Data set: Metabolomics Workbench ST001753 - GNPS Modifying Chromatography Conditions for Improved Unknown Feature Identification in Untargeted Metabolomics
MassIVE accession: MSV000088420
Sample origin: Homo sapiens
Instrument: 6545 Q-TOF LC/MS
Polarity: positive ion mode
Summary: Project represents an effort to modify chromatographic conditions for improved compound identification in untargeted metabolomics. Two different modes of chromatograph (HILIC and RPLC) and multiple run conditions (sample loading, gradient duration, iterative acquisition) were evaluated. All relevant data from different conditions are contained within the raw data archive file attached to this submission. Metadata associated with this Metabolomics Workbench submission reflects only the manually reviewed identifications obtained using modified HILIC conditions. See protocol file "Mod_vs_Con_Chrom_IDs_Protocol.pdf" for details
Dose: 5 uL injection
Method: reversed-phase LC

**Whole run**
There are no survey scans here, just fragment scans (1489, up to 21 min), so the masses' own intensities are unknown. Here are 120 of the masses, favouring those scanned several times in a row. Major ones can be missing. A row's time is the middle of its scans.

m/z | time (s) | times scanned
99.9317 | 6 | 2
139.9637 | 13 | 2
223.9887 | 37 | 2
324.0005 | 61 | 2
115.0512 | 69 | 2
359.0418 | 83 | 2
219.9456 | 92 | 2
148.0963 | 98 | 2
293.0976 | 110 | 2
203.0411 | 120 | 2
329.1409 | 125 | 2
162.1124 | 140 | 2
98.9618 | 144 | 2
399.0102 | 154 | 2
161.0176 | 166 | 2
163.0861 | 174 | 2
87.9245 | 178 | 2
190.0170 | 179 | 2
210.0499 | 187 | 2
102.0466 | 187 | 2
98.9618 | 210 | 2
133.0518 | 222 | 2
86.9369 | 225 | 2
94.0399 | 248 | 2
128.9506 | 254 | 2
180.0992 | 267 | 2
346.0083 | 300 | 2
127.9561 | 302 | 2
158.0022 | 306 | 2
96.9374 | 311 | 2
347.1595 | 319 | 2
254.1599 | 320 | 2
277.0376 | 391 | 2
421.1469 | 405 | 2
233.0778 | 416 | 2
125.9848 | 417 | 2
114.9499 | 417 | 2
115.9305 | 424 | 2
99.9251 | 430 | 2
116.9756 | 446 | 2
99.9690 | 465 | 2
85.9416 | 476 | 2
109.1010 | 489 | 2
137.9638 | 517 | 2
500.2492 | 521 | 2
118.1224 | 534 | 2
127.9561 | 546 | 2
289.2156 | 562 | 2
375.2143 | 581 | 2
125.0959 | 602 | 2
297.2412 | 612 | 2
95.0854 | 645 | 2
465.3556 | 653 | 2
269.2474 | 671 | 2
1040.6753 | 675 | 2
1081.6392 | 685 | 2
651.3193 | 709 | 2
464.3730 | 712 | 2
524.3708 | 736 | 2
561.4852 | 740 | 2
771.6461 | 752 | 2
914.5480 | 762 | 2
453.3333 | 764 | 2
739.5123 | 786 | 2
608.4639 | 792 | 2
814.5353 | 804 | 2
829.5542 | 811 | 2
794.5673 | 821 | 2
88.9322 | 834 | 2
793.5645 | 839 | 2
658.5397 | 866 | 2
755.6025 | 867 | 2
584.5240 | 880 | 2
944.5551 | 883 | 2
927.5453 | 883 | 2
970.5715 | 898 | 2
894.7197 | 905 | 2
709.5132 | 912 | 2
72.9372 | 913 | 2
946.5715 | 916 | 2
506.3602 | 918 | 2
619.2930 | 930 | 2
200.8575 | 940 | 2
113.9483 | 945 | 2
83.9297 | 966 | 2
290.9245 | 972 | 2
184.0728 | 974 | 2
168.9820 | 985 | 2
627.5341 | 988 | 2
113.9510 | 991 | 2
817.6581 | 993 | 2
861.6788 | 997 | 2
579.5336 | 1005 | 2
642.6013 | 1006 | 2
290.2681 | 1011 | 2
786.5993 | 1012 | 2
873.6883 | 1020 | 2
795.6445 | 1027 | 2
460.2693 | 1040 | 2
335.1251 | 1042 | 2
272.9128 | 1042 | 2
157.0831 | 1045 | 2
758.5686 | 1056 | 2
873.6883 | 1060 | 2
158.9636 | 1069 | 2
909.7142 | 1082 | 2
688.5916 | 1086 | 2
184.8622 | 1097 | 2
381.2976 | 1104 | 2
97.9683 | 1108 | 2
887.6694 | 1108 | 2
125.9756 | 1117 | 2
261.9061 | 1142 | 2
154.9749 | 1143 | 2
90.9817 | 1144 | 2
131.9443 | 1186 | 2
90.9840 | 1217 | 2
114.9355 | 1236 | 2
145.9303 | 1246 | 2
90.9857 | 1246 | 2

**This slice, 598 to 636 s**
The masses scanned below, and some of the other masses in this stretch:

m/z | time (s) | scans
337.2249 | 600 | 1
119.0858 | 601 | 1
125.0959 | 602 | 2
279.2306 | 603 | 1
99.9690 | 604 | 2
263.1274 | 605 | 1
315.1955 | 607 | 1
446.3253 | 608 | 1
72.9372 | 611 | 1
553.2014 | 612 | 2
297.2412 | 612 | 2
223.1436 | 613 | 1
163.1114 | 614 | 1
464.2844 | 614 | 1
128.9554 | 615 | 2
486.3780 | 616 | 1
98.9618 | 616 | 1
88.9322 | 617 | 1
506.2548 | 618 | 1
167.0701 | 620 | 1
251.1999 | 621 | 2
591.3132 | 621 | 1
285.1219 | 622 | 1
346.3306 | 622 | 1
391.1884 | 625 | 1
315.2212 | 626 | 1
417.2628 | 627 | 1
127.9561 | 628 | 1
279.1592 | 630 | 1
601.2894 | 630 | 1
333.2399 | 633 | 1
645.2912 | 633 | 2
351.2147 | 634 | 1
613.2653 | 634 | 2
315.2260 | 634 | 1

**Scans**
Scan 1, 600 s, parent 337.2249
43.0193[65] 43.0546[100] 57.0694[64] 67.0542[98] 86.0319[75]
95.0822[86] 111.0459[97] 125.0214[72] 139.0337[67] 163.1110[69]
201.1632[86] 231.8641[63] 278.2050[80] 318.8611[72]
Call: Small ions: 67.0542 C5H7+, 57.0694 C4H9+, 43.0546 C3H7+.

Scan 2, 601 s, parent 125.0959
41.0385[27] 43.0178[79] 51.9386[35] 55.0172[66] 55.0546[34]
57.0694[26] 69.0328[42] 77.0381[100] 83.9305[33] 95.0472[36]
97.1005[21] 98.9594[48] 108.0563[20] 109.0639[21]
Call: C8H13O+; most likely C8H12O as [M+H]+. No structure assigned.
Peak formulas, by exact mass:
109.0639 C7H9O+ (loss of CH4)
97.1005 C7H13+ (loss of CO)
77.0381 C6H5+
69.0328 C4H5O+ (loss of C4H8)
57.0694 C4H9+ (loss of C4H4O)
55.0546 C4H7+ (loss of C4H6O)
55.0172 C3H3O+ (loss of C5H10)
43.0178 C2H3O+ (loss of C6H10)
41.0385 C3H5+ (loss of C5H8O)
Candidates for C8H12O [M+H]+, with the chance of each:
0.10 2,6-Octadienal, CC=CCCC=CC=O
0.06 3-butylfuran, CCCCc1ccoc1
0.05 octa-2,5-dien-4-one, CC=CC(=O)C=CCC
0.79 none of these

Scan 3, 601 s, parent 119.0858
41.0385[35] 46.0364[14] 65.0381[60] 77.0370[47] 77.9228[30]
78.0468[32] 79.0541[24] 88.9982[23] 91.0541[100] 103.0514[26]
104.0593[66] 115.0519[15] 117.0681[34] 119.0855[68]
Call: Ion formula probably C9H11+. Possibly formed in the source.

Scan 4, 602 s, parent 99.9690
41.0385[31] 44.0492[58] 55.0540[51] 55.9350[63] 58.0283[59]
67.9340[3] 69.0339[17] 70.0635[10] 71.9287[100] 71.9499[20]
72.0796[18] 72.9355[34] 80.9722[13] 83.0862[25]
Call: No confident match or formula.

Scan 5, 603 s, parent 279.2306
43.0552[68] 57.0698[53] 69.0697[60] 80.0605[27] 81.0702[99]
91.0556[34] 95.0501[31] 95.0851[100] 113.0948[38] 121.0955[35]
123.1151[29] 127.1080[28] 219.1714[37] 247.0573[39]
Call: Small ions: 95.0851 C7H11+, 81.0702 C6H9+, 69.0697 C5H9+, 57.0698 C4H9+, 43.0552 C3H7+.

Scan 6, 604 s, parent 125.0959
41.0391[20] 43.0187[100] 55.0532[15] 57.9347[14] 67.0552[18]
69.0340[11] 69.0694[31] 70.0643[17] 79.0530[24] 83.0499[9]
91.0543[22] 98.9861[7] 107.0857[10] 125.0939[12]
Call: Level 4: C8H13O+.
Peak formulas, by exact mass:
107.0857 C8H11+ (loss of H2O)
91.0543 C7H7+
83.0499 C5H7O+ (loss of C3H6)
79.0530 C6H7+ (loss of C2H6O)
69.0694 C5H9+ (loss of C3H4O)
69.0340 C4H5O+ (loss of C4H8)
67.0552 C5H7+ (loss of C3H6O)
55.0532 C4H7+ (loss of C4H6O)
43.0187 C2H3O+ (loss of C6H10)
41.0391 C3H5+ (loss of C5H8O)

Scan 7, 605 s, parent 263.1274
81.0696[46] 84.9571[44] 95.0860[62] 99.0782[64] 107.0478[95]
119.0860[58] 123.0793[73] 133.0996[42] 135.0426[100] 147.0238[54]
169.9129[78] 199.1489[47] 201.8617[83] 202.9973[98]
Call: Ion formula C15H19O4+; adduct and structure open.

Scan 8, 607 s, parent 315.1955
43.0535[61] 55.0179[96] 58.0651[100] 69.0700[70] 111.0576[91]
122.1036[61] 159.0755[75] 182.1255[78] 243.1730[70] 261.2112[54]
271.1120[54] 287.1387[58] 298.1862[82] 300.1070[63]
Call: Ion formula probably C20H27O3+. Much of the strong signal is not assigned to this ion.

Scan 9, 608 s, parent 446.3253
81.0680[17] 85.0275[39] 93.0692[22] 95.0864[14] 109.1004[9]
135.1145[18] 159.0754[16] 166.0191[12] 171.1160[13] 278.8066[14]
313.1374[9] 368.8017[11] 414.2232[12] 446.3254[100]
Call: Ion formula probably C27H44NO4+.

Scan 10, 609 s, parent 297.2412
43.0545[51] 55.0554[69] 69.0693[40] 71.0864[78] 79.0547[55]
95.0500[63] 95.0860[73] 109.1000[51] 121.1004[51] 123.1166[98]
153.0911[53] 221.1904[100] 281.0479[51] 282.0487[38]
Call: Ion formula probably C18H33O3+.
Peak formulas, by exact mass:
221.1904 C15H25O+ (loss of C3H8O2)
153.0911 C9H13O2+
123.1166 C9H15+
121.1004 C9H13+
109.1000 C8H13+
95.0860 C7H11+
95.0500 C6H7O+
79.0547 C6H7+
71.0864 C5H11+
69.0693 C5H9+
55.0554 C4H7+
43.0545 C3H7+

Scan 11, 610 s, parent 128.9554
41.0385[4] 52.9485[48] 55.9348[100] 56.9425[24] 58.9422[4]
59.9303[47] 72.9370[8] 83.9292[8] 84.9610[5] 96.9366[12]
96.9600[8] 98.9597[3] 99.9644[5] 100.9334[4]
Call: Likely inorganic or metal-containing ion.

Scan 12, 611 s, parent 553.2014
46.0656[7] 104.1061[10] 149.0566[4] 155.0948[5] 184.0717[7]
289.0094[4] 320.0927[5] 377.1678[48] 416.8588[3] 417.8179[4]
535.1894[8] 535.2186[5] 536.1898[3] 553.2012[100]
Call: Tentative formulas, best first: C29H33N2O7S+ 0.20; C25H33N2O12+ 0.14; C17H37N4O14S+ 0.09. Neutral losses: H2O to 535.1894, C6H8O6 to 377.1678. Small ions: 104.1061 C5H14NO+, 46.0656 C2H8N+. Often a marker: 104.1061 (choline); isomers are possible.

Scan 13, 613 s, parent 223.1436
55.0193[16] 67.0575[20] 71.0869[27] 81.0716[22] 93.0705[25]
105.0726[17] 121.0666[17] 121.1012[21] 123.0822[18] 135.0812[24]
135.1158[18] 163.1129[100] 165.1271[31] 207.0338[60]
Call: Ion formula probably C12H19N2O2+.

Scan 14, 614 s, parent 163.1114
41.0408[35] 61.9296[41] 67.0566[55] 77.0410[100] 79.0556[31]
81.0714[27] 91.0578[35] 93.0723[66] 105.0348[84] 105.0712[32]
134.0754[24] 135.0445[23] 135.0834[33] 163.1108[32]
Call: C11H15O+; most likely C11H14O as [M+H]+. No structure assigned. Much of the strong signal is not assigned to this ion.

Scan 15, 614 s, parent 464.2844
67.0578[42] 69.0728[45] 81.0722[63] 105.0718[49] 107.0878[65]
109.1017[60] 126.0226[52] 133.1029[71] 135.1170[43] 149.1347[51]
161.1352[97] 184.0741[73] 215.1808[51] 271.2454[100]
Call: Small ions: 135.1170 C10H15+, 109.1017 C8H13+.

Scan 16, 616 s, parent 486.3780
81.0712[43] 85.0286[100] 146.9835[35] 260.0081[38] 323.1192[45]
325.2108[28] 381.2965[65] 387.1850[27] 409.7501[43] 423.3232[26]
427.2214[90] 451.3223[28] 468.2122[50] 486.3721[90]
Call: Small ions: 85.0286 C4H5O2+.

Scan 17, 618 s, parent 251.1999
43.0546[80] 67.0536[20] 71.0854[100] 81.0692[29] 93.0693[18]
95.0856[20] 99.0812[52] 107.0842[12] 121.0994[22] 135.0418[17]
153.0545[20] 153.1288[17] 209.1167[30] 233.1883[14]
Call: C16H27O2+; most likely C16H26O2 as [M+H]+. No structure assigned.
Peak formulas, by exact mass:
233.1883 C16H25O+ (loss of H2O)
107.0842 C8H11+
99.0812 C6H11O+
95.0856 C7H11+
93.0693 C7H9+
81.0692 C6H9+
71.0854 C5H11+
67.0536 C5H7+
43.0546 C3H7+
Candidates for C16H26O2 [M+H]+, with the chance of each:
0.11 hexadeca-7,9-diene-6,11-dione, CCCCCC(=O)C=CC=CC(=O)CCCCC
0.07 (6,6-dimethyl-2-bicyclo[3.1.1]hept-2-enyl)methyl hexanoate, CCCCCC(=O)OCC1=CCC2CC1C2(C)C
0.82 none of these

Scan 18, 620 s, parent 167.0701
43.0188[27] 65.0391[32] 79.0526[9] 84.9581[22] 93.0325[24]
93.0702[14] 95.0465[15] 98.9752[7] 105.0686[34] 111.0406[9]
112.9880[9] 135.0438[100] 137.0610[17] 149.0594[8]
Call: C9H11O3+; most likely C9H10O3 as [M+H]+. No structure assigned.
Peak formulas, by exact mass:
149.0594 C9H9O2+ (loss of H2O)
135.0438 C8H7O2+ (loss of CH4O)
105.0686 C8H9+ (loss of CH2O3)
93.0702 C7H9+ (loss of C2H2O3)
93.0325 C6H5O+ (loss of C3H6O2)
65.0391 C5H5+
43.0188 C2H3O+

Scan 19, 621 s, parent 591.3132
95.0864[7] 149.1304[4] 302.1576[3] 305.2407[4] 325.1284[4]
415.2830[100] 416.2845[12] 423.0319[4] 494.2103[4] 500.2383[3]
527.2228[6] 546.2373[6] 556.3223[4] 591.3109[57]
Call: [M+Na]+ of C30H48O10; a weak lead is deoxycholic acid 3-glucuronide, CC(CCC(=O)O)C1CCC2C3CCC4CC(OC5OC(C(=O)O)C(O)C(O)C5O)CCC4(C)C3CC(O)C12C or something close to it.
Peak formulas, by exact mass:
591.3109 C30H48NaO10+ precursor
325.1284 C16H21O7+
95.0864 C7H11+

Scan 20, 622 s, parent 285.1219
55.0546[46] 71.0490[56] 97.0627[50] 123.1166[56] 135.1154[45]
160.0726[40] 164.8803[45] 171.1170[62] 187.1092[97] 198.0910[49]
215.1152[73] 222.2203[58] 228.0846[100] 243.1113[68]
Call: Neutral losses: C2H2O to 243.1113. Small ions: 171.1170 C13H15+, 123.1166 C9H15+, 55.0546 C4H7+.

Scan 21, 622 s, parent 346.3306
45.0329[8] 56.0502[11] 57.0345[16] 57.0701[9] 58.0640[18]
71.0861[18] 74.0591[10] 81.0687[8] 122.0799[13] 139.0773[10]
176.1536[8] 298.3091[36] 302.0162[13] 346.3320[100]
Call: Ion formula probably C20H44NO3+.
Peak formulas, by exact mass:
346.3320 C20H44NO3+ precursor
298.3091 C19H40NO+ (loss of CH4O2)
122.0799 C4H12NO3+
81.0687 C6H9+
74.0591 C3H8NO+
71.0861 C5H11+
58.0640 C3H8N+
57.0701 C4H9+
57.0345 C3H5O+
56.0502 C3H6N+
45.0329 C2H5O+

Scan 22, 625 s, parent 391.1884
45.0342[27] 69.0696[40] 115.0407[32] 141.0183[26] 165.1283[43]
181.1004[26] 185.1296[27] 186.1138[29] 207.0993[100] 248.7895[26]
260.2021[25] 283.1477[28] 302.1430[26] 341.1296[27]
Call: Small ions: 165.1283 C11H17O+, 69.0696 C5H9+, 45.0342 C2H5O+.

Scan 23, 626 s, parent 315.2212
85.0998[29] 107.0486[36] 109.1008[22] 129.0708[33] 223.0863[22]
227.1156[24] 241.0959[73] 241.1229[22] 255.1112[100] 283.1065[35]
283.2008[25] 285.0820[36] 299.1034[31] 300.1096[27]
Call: Small ions: 109.1008 C8H13+.

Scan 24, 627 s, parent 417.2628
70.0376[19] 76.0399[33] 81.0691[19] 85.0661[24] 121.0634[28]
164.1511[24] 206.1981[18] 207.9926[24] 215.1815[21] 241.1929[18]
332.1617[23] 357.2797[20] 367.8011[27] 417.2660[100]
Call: Ion formula probably C25H37O5+.

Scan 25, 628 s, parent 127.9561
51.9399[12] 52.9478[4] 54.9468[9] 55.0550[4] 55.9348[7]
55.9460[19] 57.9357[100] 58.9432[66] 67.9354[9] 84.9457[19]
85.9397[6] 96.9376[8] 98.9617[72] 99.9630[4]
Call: Likely inorganic or metal-containing ion.

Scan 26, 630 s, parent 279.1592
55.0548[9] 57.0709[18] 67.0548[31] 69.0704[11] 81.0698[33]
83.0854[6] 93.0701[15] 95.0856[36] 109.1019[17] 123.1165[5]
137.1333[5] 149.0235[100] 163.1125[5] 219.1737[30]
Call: C16H23O4+; most likely C16H22O4 as [M+H]+. No structure assigned. Likely class: Benzene and substituted derivatives.
Peak formulas, by exact mass:
163.1125 C11H15O+
149.0235 C8H5O3+
137.1333 C10H17+
123.1165 C9H15+
109.1019 C8H13+
95.0856 C7H11+
93.0701 C7H9+
83.0854 C6H11+
81.0698 C6H9+
69.0704 C5H9+
67.0548 C5H7+
57.0709 C4H9+
55.0548 C4H7+

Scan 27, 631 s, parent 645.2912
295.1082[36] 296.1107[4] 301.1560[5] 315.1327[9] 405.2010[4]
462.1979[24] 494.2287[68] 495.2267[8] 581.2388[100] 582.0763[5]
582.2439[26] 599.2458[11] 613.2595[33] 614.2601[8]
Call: Ion formula probably C35H41N4O8+. Likely class: Tetrapyrroles and derivatives.
Peak formulas, by exact mass:
599.2458 C33H35N4O7+ (loss of C2H6O)
581.2388 C33H33N4O6+
462.1979 C23H30N2O8+•
315.1327 C17H19N2O4+
295.1082 C17H15N2O3+

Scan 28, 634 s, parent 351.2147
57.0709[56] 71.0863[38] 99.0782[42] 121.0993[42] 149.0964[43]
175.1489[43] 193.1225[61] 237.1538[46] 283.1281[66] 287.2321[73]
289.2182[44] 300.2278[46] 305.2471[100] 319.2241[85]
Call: Ion formula probably C18H32NaO5+. This spectrum alone may not be enough to confirm it.

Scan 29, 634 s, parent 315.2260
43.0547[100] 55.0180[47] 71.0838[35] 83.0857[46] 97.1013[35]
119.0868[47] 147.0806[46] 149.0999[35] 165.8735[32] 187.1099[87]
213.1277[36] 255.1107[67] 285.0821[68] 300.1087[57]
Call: Small ions: 97.1013 C7H13+, 83.0857 C6H11+, 55.0180 C3H3O+, 43.0547 C3H7+.

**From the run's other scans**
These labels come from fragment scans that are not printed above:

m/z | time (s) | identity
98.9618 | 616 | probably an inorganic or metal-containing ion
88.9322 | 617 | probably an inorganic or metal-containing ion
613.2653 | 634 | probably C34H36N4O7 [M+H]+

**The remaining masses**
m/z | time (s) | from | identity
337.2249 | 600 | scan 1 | unknown
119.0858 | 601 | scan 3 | tentatively C9H11+
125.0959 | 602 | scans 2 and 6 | probably C8H12O [M+H]+
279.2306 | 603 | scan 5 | unknown
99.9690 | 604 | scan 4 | unknown
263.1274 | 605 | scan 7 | probably C15H19O4+
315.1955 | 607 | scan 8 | tentatively C20H27O3+ (the spectrum may be mixed)
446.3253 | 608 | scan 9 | tentatively C27H44NO4+
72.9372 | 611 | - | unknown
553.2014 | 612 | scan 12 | unknown
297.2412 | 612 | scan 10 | tentatively C18H33O3+
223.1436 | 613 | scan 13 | tentatively C12H19N2O2+
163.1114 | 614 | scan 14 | probably C11H14O [M+H]+ (the spectrum may be mixed)
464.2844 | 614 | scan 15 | unknown
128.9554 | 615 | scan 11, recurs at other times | probably an inorganic or metal-containing ion (perhaps background, or a peak's tail)
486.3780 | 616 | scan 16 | unknown
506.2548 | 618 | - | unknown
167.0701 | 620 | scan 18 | probably C9H10O3 [M+H]+
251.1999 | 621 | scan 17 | probably C16H26O2 [M+H]+
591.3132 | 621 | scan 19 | tentatively deoxycholic acid 3-glucuronide or an isomer, C30H48O10 [M+Na]+
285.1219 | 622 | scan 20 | unknown
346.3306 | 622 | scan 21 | tentatively C20H44NO3+
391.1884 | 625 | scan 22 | unknown
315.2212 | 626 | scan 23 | unknown
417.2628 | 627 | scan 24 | tentatively C25H37O5+
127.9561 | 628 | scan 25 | probably an inorganic or metal-containing ion
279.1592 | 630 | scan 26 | probably C16H22O4 [M+H]+
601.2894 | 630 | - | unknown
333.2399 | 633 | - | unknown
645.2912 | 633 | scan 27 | tentatively C35H41N4O8+
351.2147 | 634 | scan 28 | tentatively C18H32NaO5+
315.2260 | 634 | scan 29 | unknown